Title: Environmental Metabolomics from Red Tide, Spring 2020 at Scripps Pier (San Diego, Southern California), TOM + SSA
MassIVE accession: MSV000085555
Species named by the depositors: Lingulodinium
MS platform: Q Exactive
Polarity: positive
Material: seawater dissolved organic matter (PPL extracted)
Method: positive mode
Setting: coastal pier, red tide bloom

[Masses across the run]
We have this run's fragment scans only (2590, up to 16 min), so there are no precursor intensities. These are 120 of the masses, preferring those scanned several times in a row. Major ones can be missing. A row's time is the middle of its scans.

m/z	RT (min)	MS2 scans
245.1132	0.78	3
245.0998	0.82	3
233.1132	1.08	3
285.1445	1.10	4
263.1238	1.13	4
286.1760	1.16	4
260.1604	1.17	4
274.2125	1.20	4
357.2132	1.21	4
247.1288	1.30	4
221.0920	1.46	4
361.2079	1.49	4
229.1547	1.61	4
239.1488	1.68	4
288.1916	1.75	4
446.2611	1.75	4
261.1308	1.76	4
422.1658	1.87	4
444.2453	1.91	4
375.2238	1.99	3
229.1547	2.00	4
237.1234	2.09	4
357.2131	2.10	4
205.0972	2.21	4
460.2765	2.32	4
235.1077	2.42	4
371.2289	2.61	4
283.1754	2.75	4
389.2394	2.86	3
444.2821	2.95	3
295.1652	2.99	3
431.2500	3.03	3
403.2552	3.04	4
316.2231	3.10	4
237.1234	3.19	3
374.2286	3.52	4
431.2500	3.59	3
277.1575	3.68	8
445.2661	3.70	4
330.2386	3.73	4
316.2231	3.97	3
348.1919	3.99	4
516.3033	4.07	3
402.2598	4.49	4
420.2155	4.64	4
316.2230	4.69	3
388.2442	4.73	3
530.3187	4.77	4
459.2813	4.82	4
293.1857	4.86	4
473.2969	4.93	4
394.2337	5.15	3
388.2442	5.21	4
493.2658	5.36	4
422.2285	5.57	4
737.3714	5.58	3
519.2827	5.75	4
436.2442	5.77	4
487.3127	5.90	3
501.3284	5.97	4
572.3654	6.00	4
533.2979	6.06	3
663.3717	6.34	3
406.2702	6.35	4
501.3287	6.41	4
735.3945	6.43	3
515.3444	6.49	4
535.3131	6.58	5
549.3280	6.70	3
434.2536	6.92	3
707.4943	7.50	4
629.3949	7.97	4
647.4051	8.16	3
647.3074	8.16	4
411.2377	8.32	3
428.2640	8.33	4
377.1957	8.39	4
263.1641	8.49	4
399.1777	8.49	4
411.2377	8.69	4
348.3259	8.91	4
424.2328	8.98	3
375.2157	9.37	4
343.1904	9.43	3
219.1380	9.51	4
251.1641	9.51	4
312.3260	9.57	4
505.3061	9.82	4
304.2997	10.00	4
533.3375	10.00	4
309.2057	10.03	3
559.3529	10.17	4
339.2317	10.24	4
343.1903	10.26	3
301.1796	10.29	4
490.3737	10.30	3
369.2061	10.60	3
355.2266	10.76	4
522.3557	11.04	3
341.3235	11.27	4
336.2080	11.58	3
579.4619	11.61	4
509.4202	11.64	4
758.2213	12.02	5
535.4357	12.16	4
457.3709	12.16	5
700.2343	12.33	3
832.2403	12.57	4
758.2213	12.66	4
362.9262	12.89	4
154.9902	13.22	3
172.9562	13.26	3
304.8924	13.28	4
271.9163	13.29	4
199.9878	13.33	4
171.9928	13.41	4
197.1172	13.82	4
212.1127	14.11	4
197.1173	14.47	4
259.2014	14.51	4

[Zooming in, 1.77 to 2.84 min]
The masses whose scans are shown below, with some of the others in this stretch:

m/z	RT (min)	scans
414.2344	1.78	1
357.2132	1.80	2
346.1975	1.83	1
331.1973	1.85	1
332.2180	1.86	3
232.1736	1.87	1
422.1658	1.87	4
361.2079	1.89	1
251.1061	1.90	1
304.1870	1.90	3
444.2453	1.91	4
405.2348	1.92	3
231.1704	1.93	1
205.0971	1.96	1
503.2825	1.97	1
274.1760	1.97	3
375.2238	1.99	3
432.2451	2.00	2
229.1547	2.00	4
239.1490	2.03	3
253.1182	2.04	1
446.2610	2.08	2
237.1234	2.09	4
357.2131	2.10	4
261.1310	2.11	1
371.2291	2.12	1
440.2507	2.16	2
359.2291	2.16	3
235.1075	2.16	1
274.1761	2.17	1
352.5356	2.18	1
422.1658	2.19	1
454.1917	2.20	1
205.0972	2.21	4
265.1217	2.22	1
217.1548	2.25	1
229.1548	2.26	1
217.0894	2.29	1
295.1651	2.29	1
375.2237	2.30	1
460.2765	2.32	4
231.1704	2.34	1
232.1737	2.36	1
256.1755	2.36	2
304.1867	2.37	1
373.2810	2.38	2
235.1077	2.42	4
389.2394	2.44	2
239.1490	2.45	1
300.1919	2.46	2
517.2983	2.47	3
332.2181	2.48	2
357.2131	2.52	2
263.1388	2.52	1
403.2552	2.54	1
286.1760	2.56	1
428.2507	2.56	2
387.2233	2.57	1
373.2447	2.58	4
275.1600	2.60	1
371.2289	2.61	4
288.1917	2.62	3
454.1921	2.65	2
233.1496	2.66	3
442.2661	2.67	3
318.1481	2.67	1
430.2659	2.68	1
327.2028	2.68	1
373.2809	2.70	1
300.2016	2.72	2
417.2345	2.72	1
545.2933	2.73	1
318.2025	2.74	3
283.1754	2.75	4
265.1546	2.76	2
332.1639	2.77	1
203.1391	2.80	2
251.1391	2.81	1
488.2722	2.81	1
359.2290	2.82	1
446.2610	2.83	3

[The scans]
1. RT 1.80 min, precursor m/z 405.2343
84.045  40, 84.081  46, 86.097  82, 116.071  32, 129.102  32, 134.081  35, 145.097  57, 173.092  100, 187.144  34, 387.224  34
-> Ion formula probably C17H33N4O7+.
Peaks: 84.045 C4H6NO+; 84.081 C5H10N+; 86.097 C5H12N+; 116.071 C5H10NO2+; 134.081 C5H12NO3+; 145.097 C6H13N2O2+; 173.092 C7H13N2O3+; 187.144 C9H19N2O2+; 387.224 C17H31N4O6+ (loss of H2O)

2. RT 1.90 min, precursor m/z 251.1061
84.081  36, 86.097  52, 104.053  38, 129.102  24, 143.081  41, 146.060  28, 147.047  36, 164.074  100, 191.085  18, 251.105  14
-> C9H19N2O4S+; most likely C9H18N2O4S as [M+H]+. No structure assigned. Likely class: Carboxylic acids and derivatives.
Chance of each structure for C9H18N2O4S [M+H]+: COC(=O)C(CCSC)NC(=O)C(N)CO (in silico), p=0.19; none of these, p=0.81
Peaks: 84.081 C5H10N+ (loss of C4H9NO4S); 86.097 C5H12N+ (loss of C4H7NO4S); 104.053 C4H10NS+ (loss of C5H9NO4); 143.081 C6H11N2O2+ (loss of C3H8O2S); 146.060 C9H8NO+; 147.047 C6H11O2S+ (loss of C3H8N2O2); 164.074 C6H14NO2S+ (loss of C3H5NO2); 191.085 C7H15N2O2S+ (loss of C2H4O2); 251.105 C9H19N2O4S+ precursor

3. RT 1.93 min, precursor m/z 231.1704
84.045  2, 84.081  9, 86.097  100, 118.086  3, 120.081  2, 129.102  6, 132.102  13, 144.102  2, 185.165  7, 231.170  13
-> Tentatively H-Ile-Val-OH, CCC(C)C(N)C(=O)NC(C(=O)O)C(C)C or a related isomer (C11H22N2O3, [M+H]+). Likely class: Carboxylic acids and derivatives.
Chance of each structure for C11H22N2O3 [M+H]+: H-Ile-Val-OH, CCC(C)C(N)C(=O)NC(C(=O)O)C(C)C, p=0.50; Leucylvaline, CC(C)CC(N)C(=O)NC(C(=O)O)C(C)C, p=0.06; none of these, p=0.44
Peaks: 84.081 C5H10N+ (loss of C6H13NO3); 86.097 C5H12N+ (loss of C6H11NO3); 132.102 C6H14NO2+ (loss of C5H9NO); 185.165 C10H21N2O+ (loss of CH2O2); 231.170 C11H23N2O3+ precursor

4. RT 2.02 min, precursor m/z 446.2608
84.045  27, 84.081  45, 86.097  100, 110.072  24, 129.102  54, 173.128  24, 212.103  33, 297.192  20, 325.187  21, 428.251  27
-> Ion formula probably C19H36N5O7+.
Peaks: 84.045 C4H6NO+; 84.081 C5H10N+; 86.097 C5H12N+; 110.072 C5H8N3+; 173.128 C8H17N2O2+; 212.103 C9H14N3O3+; 325.187 C15H25N4O4+ (loss of C4H11NO3); 428.251 C19H34N5O6+ (loss of H2O)

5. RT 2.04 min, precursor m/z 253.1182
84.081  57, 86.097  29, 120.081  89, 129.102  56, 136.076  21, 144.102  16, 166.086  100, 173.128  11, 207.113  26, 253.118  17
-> Likely Ser-phe, NC(CO)C(=O)NC(Cc1ccccc1)C(=O)O or a close isomer (C12H16N2O4, [M+H]+). Likely class: Carboxylic acids and derivatives.
Peaks: 84.081 C5H10N+ (loss of C7H7NO4); 86.097 C5H12N+ (loss of C7H5NO4); 136.076 C8H10NO+ (loss of C4H7NO3); 144.102 C7H14NO2+ (loss of C5H3NO2); 166.086 C9H12NO2+ (loss of C3H5NO2); 207.113 C11H15N2O2+ (loss of CH2O2); 253.118 C12H17N2O4+ precursor

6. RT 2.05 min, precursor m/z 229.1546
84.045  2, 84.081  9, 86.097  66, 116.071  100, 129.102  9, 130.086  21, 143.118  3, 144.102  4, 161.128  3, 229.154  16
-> Composition C11H21N2O3+; not identified further. Likely class: Carboxylic acids and derivatives.
Peaks: 84.081 C5H10N+ (loss of C6H11NO3); 86.097 C5H12N+ (loss of C6H9NO3); 116.071 C5H10NO2+ (loss of C6H11NO); 130.086 C6H12NO2+ (loss of C5H9NO); 229.154 C11H21N2O3+ precursor

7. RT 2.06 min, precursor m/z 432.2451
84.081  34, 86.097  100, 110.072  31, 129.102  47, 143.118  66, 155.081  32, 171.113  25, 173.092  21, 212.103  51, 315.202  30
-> Ion formula probably C18H34N5O7+.
Peaks: 84.081 C5H10N+; 86.097 C5H12N+; 110.072 C5H8N3+; 143.118 C7H15N2O+; 155.081 C7H11N2O2+; 171.113 C8H15N2O2+; 173.092 C7H13N2O3+; 212.103 C9H14N3O3+; 315.202 C14H27N4O4+ (loss of C4H7NO3)

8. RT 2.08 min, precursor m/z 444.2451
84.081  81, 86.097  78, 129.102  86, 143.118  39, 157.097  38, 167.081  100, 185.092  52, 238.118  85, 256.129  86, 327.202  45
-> Ion formula probably C19H34N5O7+. This ion alone may not settle the call.
Peaks: 84.081 C5H10N+; 86.097 C5H12N+; 143.118 C7H15N2O+; 157.097 C7H13N2O2+; 167.081 C8H11N2O2+; 185.092 C8H13N2O3+; 238.118 C11H16N3O3+; 256.129 C11H18N3O4+ (loss of C8H16N2O3); 327.202 C15H27N4O4+ (loss of C4H7NO3)

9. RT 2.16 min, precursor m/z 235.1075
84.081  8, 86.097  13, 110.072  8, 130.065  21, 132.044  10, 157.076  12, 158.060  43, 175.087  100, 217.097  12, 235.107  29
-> C12H15N2O3+; most likely C12H14N2O3 as [M+H]+. No structure assigned.
Chance of each structure for C12H14N2O3 [M+H]+: COC(=O)C(N)CC1C(=O)Nc2ccccc21 (in silico), p=0.15; COC(=O)CC1c2ccccc2NC(=O)C1N, p=0.05; COC(=O)C1CC2c3ccccc3NOC2N1, p=0.05; COC(=O)C1CC2(O)c3ccccc3NC2N1, p=0.05; none of these, p=0.70
Peaks: 84.081 C5H10N+ (loss of C7H5NO3); 130.065 C9H8N+ (loss of C3H7NO3); 132.044 C8H6NO+ (loss of C4H9NO2); 157.076 C10H9N2+ (loss of C2H6O3); 158.060 C10H8NO+ (loss of C2H7NO2); 175.087 C10H11N2O+ (loss of C2H4O2); 217.097 C12H13N2O2+ (loss of H2O); 235.107 C12H15N2O3+ precursor

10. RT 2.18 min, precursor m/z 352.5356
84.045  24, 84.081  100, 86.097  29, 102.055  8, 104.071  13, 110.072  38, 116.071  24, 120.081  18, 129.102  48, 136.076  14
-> Small ions: 136.076 C8H10NO+, 116.071 C5H10NO2+, 110.072 C5H8N3+, 104.071 C4H10NO2+, 102.055 C4H8NO2+.

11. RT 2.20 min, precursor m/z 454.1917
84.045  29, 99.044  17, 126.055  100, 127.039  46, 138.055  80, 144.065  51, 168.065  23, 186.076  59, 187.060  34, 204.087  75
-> C18H32NO12+; most likely C18H31NO12 as [M+H]+. No structure assigned. Likely class: Organooxygen compounds.
Peaks: 84.045 C4H6NO+; 99.044 C5H7O2+; 126.055 C6H8NO2+; 127.039 C6H7O3+; 138.055 C7H8NO2+; 144.065 C6H10NO3+; 168.065 C8H10NO3+; 186.076 C8H12NO4+; 187.060 C8H11O5+; 204.087 C8H14NO5+

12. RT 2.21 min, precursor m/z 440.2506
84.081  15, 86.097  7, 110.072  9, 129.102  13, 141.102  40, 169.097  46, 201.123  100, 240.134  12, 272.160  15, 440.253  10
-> Ion formula probably C20H34N5O6+.
Peaks: 84.081 C5H10N+; 86.097 C5H12N+; 110.072 C5H8N3+; 141.102 C7H13N2O+; 169.097 C8H13N2O2+; 201.123 C9H17N2O3+; 240.134 C11H18N3O3+; 272.160 C12H22N3O4+ (loss of C8H12N2O2); 440.253 C20H34N5O6+ precursor

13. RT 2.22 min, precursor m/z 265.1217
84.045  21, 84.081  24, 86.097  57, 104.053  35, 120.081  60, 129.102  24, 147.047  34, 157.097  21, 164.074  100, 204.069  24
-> C10H21N2O4S+; most likely C10H20N2O4S as [M+H]+. No structure assigned. Likely class: Carboxylic acids and derivatives.
Peaks: 84.045 C4H6NO+ (loss of C6H15NO3S); 84.081 C5H10N+ (loss of C5H11NO4S); 86.097 C5H12N+ (loss of C5H9NO4S); 104.053 C4H10NS+ (loss of C6H11NO4); 147.047 C6H11O2S+ (loss of C4H10N2O2); 157.097 C7H13N2O2+ (loss of C3H8O2S); 164.074 C6H14NO2S+ (loss of C4H7NO2); 204.069 C8H14NO3S+ (loss of C2H7NO)

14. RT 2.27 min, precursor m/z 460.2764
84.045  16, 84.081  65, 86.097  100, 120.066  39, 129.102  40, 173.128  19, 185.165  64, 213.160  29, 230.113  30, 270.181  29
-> C20H38N5O7+; most likely C20H37N5O7 as [M+H]+. No structure assigned.
Peaks: 84.045 C4H6NO+; 84.081 C5H10N+; 86.097 C5H12N+; 173.128 C8H17N2O2+; 185.165 C10H21N2O+; 213.160 C11H21N2O2+; 230.113 C9H16N3O4+; 270.181 C13H24N3O3+ (loss of C7H14N2O4)

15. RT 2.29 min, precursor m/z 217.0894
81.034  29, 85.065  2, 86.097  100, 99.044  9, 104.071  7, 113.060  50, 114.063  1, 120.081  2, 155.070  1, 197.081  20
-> Small ions: 113.060 C6H9O2+, 99.044 C5H7O2+, 81.034 C5H5O+.

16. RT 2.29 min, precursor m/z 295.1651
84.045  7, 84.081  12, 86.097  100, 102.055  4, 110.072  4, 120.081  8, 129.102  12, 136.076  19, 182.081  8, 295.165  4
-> Tentatively H-Leu-Tyr-OH, CC(C)CC(N)C(=O)NC(Cc1ccc(O)cc1)C(=O)O or a related isomer (C15H22N2O4, [M+H]+). Likely class: Carboxylic acids and derivatives.
Peaks: 84.045 C4H6NO+; 84.081 C5H10N+; 86.097 C5H12N+; 136.076 C8H10NO+ (loss of C7H13NO3); 182.081 C9H12NO3+ (loss of C6H11NO); 295.165 C15H23N2O4+ precursor

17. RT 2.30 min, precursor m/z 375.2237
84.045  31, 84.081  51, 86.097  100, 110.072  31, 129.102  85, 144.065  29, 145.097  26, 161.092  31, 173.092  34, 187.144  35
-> C16H31N4O6+; most likely C16H30N4O6 as [M+H]+. No structure assigned.
Peaks: 84.045 C4H6NO+; 84.081 C5H10N+; 86.097 C5H12N+; 110.072 C5H8N3+; 144.065 C6H10NO3+; 145.097 C6H13N2O2+; 161.092 C6H13N2O3+; 173.092 C7H13N2O3+; 187.144 C9H19N2O2+ (loss of C7H12N2O4)

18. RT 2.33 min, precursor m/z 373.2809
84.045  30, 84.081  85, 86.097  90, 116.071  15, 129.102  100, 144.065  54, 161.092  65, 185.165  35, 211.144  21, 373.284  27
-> Tentatively Leu-Lys-Leu, CC(C)CC(N)C(=O)NC(CCCCN)C(=O)NC(CC(C)C)C(=O)O or a related isomer (C18H36N4O4, [M+H]+).
Peaks: 84.045 C4H6NO+; 84.081 C5H10N+; 86.097 C5H12N+; 116.071 C5H10NO2+; 144.065 C6H10NO3+; 161.092 C6H13N2O3+; 185.165 C10H21N2O+ (loss of C8H16N2O3); 211.144 C11H19N2O2+ (loss of C7H18N2O2); 373.284 C18H37N4O4+ precursor

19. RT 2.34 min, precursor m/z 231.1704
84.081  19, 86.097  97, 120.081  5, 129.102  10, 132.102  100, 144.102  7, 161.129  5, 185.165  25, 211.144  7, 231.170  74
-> C11H23N2O3+; most likely C11H22N2O3 as [M+H]+. No structure assigned. Likely class: Carboxylic acids and derivatives.
Chance of each structure for C11H22N2O3 [M+H]+: Valylleucine, CC(C)CC(NC(=O)C(N)C(C)C)C(=O)O, p=0.25; ValylIsoleucine, CCC(C)C(NC(=O)C(N)C(C)C)C(=O)O, p=0.11; Leucylvaline, CC(C)CC(N)C(=O)NC(C(=O)O)C(C)C, p=0.04; none of these, p=0.60
Peaks: 84.081 C5H10N+ (loss of C6H13NO3); 86.097 C5H12N+ (loss of C6H11NO3); 132.102 C6H14NO2+ (loss of C5H9NO); 144.102 C7H14NO2+ (loss of C4H9NO); 161.129 C7H17N2O2+ (loss of C4H6O); 185.165 C10H21N2O+ (loss of CH2O2); 231.170 C11H23N2O3+ precursor

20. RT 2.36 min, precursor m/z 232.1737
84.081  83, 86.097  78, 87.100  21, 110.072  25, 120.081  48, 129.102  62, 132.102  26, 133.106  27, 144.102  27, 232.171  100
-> C11H23N2O3+; most likely C11H22N2O3 as [M+H]+. No structure assigned. Likely class: Carboxylic acids and derivatives. What was isolated is the M+1 isotope of that ion.

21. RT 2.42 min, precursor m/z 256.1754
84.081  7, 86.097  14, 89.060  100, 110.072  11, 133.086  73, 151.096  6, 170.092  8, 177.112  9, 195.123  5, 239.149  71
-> [M+NH4]+ of C10H22O6, probably pentaethylene glycol, OCCOCCOCCOCCOCCO. Likely class: Organooxygen compounds.
Chance of each structure for C10H22O6 [M+NH4]+: pentaethylene glycol, OCCOCCOCCOCCOCCO, p=0.89; none of these, p=0.11
Peaks: 89.060 C4H9O2+ (piece *CCOCCO); 133.086 C6H13O3+ (piece *CCOCCOCCO); 151.096 C6H15O4+ (piece *OCCOCCOCCO); 177.112 C8H17O4+ (piece *CCOCCOCCOCCO); 195.123 C8H19O5+ (piece *OCCOCCOCCOCCO); 239.149 C10H23O6+ (loss of NH3)

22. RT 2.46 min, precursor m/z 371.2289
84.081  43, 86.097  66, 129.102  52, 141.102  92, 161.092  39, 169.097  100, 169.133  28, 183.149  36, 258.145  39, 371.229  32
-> Ion formula probably C17H31N4O5+.
Peaks: 84.081 C5H10N+; 86.097 C5H12N+; 141.102 C7H13N2O+; 161.092 C6H13N2O3+; 169.097 C8H13N2O2+; 169.133 C9H17N2O+; 183.149 C10H19N2O+ (loss of C7H12N2O4); 258.145 C11H20N3O4+ (loss of C6H11NO); 371.229 C17H31N4O5+ precursor

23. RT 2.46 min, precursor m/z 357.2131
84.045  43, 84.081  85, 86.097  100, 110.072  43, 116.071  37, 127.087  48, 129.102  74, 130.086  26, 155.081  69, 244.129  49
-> C16H29N4O5+; most likely C16H28N4O5 as [M+H]+. No structure assigned.
Peaks: 84.045 C4H6NO+; 84.081 C5H10N+; 86.097 C5H12N+; 110.072 C5H8N3+; 116.071 C5H10NO2+; 127.087 C6H11N2O+; 130.086 C6H12NO2+; 155.081 C7H11N2O2+; 244.129 C10H18N3O4+ (loss of C6H11NO)

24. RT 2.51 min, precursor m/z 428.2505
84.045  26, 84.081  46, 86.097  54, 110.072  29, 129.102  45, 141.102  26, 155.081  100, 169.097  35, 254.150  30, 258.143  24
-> Composition C19H34N5O6+; not identified further. This ion alone may not settle the call.
Peaks: 84.045 C4H6NO+; 84.081 C5H10N+; 86.097 C5H12N+; 110.072 C5H8N3+; 141.102 C7H13N2O+; 155.081 C7H11N2O2+; 169.097 C8H13N2O2+; 254.150 C12H20N3O3+ (loss of C7H14N2O3)

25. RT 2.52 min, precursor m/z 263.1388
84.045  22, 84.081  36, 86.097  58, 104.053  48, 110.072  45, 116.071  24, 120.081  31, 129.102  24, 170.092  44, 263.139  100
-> C14H19N2O3+; most likely C14H18N2O3 as [M+H]+. No structure assigned.
Peaks: 84.045 C4H6NO+ (loss of C10H13NO2); 84.081 C5H10N+ (loss of C9H9NO3); 86.097 C5H12N+ (loss of C9H7NO3); 116.071 C5H10NO2+ (loss of C9H9NO); 263.139 C14H19N2O3+ precursor

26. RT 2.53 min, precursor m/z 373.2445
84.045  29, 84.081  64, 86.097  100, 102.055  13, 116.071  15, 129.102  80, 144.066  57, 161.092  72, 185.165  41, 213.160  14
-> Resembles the [M+H]+ spectrum of leucylvalyllysine (CC(C)CC(N)C(=O)NC(C(=O)NC(CCCCN)C(=O)O)C(C)C, m/z 359.2653); the precursor differs by +O -H2. Likely C17H32N4O5, observed as [M+H]+. Treat the relationship as a lead only.
Peaks: 84.045 C4H6NO+; 84.081 C5H10N+; 86.097 C5H12N+; 102.055 C4H8NO2+; 116.071 C5H10NO2+; 144.066 C6H10NO3+; 161.092 C6H13N2O3+; 185.165 C10H21N2O+ (loss of C7H12N2O4); 213.160 C11H21N2O2+ (loss of C6H12N2O3)

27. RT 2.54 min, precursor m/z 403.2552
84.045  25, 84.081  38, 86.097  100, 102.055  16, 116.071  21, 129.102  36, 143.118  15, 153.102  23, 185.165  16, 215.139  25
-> C18H35N4O6+; most likely C18H34N4O6 as [M+H]+. No structure assigned.
Peaks: 84.045 C4H6NO+; 84.081 C5H10N+; 86.097 C5H12N+; 102.055 C4H8NO2+; 116.071 C5H10NO2+; 143.118 C7H15N2O+; 153.102 C8H13N2O+; 185.165 C10H21N2O+; 215.139 C10H19N2O3+ (loss of C8H16N2O3)

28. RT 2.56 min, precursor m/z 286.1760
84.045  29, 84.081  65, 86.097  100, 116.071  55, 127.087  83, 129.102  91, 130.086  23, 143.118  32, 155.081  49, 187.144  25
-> C13H24N3O4+; most likely C13H23N3O4 as [M+H]+. No structure assigned. Likely class: Polypeptides. A better scan would help confirm this.
Chance of each structure for C13H23N3O4 [M+H]+: Gly-Pro-Ile, CCC(C)C(NC(=O)C1CCCN1C(=O)CN)C(=O)O, p=0.18; Gly-Pro-Leu, CC(C)CC(NC(=O)C1CCCN1C(=O)CN)C(=O)O, p=0.16; none of these, p=0.66
Peaks: 84.045 C4H6NO+; 84.081 C5H10N+; 86.097 C5H12N+; 116.071 C5H10NO2+ (loss of C8H14N2O2); 127.087 C6H11N2O+ (loss of C7H13NO3); 130.086 C6H12NO2+ (loss of C7H12N2O2); 143.118 C7H15N2O+ (loss of C6H9NO3); 155.081 C7H11N2O2+ (loss of C6H13NO2); 187.144 C9H19N2O2+ (loss of C4H5NO2)

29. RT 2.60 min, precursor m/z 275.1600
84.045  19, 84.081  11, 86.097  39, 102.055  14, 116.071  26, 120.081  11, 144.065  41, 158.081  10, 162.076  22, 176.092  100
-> C12H23N2O5+; most likely C12H22N2O5 as [M+H]+. No structure assigned. Likely class: Carboxylic acids and derivatives.
Peaks: 84.045 C4H6NO+ (loss of C8H17NO4); 84.081 C5H10N+ (loss of C7H13NO5); 86.097 C5H12N+ (loss of C7H11NO5); 102.055 C4H8NO2+ (loss of C8H15NO3); 116.071 C5H10NO2+ (loss of C7H13NO3); 144.065 C6H10NO3+ (loss of C6H13NO2); 158.081 C7H12NO3+ (loss of C5H11NO2); 162.076 C6H12NO4+ (loss of C6H11NO); 176.092 C7H14NO4+ (loss of C5H9NO)

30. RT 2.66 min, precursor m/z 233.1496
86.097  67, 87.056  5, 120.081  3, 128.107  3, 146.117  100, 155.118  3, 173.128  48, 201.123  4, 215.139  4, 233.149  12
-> C10H21N2O4+; most likely C10H20N2O4 as [M+H]+. No structure assigned. Likely class: Carboxylic acids and derivatives.
Chance of each structure for C10H20N2O4 [M+H]+: CCC(C)C(NC(=O)C(N)CO)C(=O)OC (in silico), p=0.12; none of these, p=0.88
Peaks: 86.097 C5H12N+ (loss of C5H9NO4); 87.056 C3H7N2O+ (loss of C7H14O3); 146.117 C7H16NO2+ (loss of C3H5NO2); 173.128 C8H17N2O2+ (loss of C2H4O2); 233.149 C10H21N2O4+ precursor

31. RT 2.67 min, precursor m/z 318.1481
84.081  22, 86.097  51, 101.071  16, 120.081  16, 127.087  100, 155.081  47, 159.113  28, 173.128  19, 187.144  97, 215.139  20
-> Ion formula probably C13H24N3O4S+.
Peaks: 84.081 C5H10N+; 86.097 C5H12N+; 101.071 C4H9N2O+; 127.087 C6H11N2O+ (loss of C7H13NO3S); 155.081 C7H11N2O2+ (loss of C6H13NO2S); 159.113 C7H15N2O2+ (loss of C6H9NO2S); 173.128 C8H17N2O2+ (loss of C5H7NO2S); 187.144 C9H19N2O2+ (loss of C4H5NO2S); 215.139 C10H19N2O3+ (loss of C3H5NOS)

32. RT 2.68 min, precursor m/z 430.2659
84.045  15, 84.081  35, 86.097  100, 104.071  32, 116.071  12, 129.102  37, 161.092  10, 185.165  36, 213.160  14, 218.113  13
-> C19H36N5O6+; most likely C19H35N5O6 as [M+H]+. No structure assigned.
Peaks: 84.045 C4H6NO+; 84.081 C5H10N+; 86.097 C5H12N+; 104.071 C4H10NO2+; 116.071 C5H10NO2+; 161.092 C6H13N2O3+; 185.165 C10H21N2O+; 213.160 C11H21N2O2+; 218.113 C8H16N3O4+

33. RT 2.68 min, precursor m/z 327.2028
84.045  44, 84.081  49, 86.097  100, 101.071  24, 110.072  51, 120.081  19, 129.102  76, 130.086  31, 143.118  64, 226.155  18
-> Ion formula probably C15H27N4O4+. This ion alone may not settle the call.
Peaks: 84.045 C4H6NO+; 84.081 C5H10N+; 86.097 C5H12N+; 101.071 C4H9N2O+; 110.072 C5H8N3+; 130.086 C6H12NO2+ (loss of C9H15N3O2); 143.118 C7H15N2O+ (loss of C8H12N2O3); 226.155 C11H20N3O2+ (loss of C4H7NO2)

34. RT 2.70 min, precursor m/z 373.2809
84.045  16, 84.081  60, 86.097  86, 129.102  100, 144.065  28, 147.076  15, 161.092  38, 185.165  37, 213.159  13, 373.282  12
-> Tentatively Leu-Lys-Leu, CC(C)CC(N)C(=O)NC(CCCCN)C(=O)NC(CC(C)C)C(=O)O or a related isomer (C18H36N4O4, [M+H]+).
Peaks: 84.045 C4H6NO+; 84.081 C5H10N+; 86.097 C5H12N+; 144.065 C6H10NO3+; 147.076 C5H11N2O3+; 161.092 C6H13N2O3+; 185.165 C10H21N2O+ (loss of C8H16N2O3); 213.159 C11H21N2O2+ (loss of C7H16N2O2); 373.282 C18H37N4O4+ precursor

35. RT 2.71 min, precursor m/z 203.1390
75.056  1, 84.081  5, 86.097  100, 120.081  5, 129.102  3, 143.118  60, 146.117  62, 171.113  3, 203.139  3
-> Composition C9H19N2O3+; not identified further. Likely class: Carboxylic acids and derivatives.
Peaks: 84.081 C5H10N+ (loss of C4H9NO3); 86.097 C5H12N+ (loss of C4H7NO3); 143.118 C7H15N2O+ (loss of C2H4O2); 146.117 C7H16NO2+ (loss of C2H3NO); 203.139 C9H19N2O3+ precursor

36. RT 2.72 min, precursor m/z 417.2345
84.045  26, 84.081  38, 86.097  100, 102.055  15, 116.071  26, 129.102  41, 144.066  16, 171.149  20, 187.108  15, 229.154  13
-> Ion formula probably C18H33N4O7+.
Peaks: 84.045 C4H6NO+; 84.081 C5H10N+; 86.097 C5H12N+; 102.055 C4H8NO2+; 116.071 C5H10NO2+; 144.066 C6H10NO3+; 171.149 C9H19N2O+; 187.108 C8H15N2O3+; 229.154 C11H21N2O3+ (loss of C7H12N2O4)

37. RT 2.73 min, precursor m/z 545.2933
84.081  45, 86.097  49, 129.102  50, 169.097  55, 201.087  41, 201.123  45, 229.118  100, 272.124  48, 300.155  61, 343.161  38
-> Ion formula probably C23H41N6O9+. This spectrum alone may not be enough to confirm it.
Peaks: 84.081 C5H10N+; 86.097 C5H12N+; 169.097 C8H13N2O2+; 201.087 C8H13N2O4+; 201.123 C9H17N2O3+; 229.118 C10H17N2O4+; 272.124 C11H18N3O5+; 300.155 C13H22N3O5+; 343.161 C14H23N4O6+

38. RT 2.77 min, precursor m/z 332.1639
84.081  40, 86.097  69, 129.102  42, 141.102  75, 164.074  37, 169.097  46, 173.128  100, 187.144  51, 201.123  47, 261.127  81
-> C14H26N3O4S+; most likely C14H25N3O4S as [M+H]+. No structure assigned.
Peaks: 84.081 C5H10N+; 86.097 C5H12N+; 141.102 C7H13N2O+ (loss of C7H13NO3S); 164.074 C6H14NO2S+ (loss of C8H12N2O2); 169.097 C8H13N2O2+ (loss of C6H13NO2S); 173.128 C8H17N2O2+ (loss of C6H9NO2S); 187.144 C9H19N2O2+ (loss of C5H7NO2S); 201.123 C9H17N2O3+ (loss of C5H9NOS); 261.127 C11H21N2O3S+ (loss of C3H5NO)

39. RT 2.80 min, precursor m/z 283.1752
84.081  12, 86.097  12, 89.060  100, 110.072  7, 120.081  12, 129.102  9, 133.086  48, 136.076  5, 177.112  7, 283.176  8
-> Small ions: 136.076 C8H10NO+, 133.086 C6H13O3+, 110.072 C5H8N3+, 89.060 C4H9O2+.

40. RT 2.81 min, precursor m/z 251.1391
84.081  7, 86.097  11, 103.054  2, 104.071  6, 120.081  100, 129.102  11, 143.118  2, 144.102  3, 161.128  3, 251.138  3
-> C13H19N2O3+; most likely C13H18N2O3 as [M+H]+. No structure assigned. Likely class: Carboxylic acids and derivatives.
Peaks: 84.081 C5H10N+ (loss of C8H9NO3); 86.097 C5H12N+ (loss of C8H7NO3); 104.071 C4H10NO2+ (loss of C9H9NO); 251.138 C13H19N2O3+ precursor

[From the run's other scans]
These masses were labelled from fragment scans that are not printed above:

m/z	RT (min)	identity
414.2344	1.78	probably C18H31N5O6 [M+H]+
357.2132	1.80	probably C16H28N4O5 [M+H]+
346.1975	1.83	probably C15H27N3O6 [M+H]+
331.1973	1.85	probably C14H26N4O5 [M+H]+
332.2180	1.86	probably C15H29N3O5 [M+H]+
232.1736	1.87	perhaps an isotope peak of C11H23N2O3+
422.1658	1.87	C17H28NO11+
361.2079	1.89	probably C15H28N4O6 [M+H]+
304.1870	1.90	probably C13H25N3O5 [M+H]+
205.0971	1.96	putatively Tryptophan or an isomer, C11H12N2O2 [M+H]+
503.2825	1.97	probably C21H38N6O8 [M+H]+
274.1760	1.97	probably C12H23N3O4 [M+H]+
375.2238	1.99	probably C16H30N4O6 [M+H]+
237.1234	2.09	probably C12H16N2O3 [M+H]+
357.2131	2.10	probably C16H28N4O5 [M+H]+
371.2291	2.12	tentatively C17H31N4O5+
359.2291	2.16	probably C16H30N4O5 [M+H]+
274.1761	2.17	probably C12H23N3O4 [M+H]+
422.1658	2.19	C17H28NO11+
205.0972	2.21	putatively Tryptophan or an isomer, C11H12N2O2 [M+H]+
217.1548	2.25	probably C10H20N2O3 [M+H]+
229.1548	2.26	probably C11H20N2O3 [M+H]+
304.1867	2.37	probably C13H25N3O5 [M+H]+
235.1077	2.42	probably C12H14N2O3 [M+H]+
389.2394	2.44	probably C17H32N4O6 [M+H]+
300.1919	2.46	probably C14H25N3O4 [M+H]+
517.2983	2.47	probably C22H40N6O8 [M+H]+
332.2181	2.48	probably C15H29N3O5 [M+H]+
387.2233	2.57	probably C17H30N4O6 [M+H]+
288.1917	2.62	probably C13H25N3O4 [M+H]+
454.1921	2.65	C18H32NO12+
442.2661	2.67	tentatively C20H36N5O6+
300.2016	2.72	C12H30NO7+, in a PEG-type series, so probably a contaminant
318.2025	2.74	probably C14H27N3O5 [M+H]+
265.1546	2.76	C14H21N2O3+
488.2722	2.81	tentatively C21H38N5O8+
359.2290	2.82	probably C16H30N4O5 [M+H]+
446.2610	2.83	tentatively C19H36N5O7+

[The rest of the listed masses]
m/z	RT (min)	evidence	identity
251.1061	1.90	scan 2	probably C9H18N2O4S [M+H]+
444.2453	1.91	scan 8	tentatively C19H34N5O7+
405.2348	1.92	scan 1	tentatively C17H33N4O7+
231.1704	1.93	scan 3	tentatively H-Ile-Val-OH or an isomer, C11H22N2O3 [M+H]+
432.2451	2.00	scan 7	tentatively C18H34N5O7+
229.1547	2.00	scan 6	C11H21N2O3+
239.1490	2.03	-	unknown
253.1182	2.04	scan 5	likely Ser-phe or an isomer, C12H16N2O4 [M+H]+
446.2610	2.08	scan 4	tentatively C19H36N5O7+
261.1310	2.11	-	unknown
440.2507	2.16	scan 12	tentatively C20H34N5O6+
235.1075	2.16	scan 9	probably C12H14N2O3 [M+H]+
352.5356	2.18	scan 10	unknown
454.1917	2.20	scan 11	probably C18H31NO12 [M+H]+
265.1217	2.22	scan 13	probably C10H20N2O4S [M+H]+
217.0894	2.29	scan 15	unknown
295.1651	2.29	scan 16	tentatively H-Leu-Tyr-OH or an isomer, C15H22N2O4 [M+H]+
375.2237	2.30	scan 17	probably C16H30N4O6 [M+H]+
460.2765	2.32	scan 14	probably C20H37N5O7 [M+H]+
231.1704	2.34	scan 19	probably C11H22N2O3 [M+H]+
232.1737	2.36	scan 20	perhaps an isotope peak of C11H23N2O3+
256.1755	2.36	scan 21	likely pentaethylene glycol, C10H22O6 [M+NH4]+, usually a lab contaminant
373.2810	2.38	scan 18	tentatively Leu-Lys-Leu or an isomer, C18H36N4O4 [M+H]+
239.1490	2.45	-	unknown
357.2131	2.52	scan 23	probably C16H28N4O5 [M+H]+
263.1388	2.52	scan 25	probably C14H18N2O3 [M+H]+
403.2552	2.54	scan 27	probably C18H34N4O6 [M+H]+
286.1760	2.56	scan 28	probably C13H23N3O4 [M+H]+
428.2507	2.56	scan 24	probably C19H34N5O6+
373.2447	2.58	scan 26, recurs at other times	probably C17H32N4O5 [M+H]+ (perhaps background, or a peak's tail)
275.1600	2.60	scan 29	probably C12H22N2O5 [M+H]+
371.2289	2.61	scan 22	tentatively C17H31N4O5+
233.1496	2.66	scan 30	probably C10H20N2O4 [M+H]+
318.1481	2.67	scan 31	tentatively C13H24N3O4S+
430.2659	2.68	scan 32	probably C19H35N5O6 [M+H]+
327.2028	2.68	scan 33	tentatively C15H27N4O4+
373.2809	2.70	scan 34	tentatively Leu-Lys-Leu or an isomer, C18H36N4O4 [M+H]+
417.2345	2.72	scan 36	tentatively C18H33N4O7+
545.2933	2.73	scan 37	tentatively C23H41N6O9+
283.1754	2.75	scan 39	unknown
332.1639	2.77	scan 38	probably C14H25N3O4S [M+H]+
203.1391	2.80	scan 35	C9H19N2O3+
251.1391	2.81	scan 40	probably C13H18N2O3 [M+H]+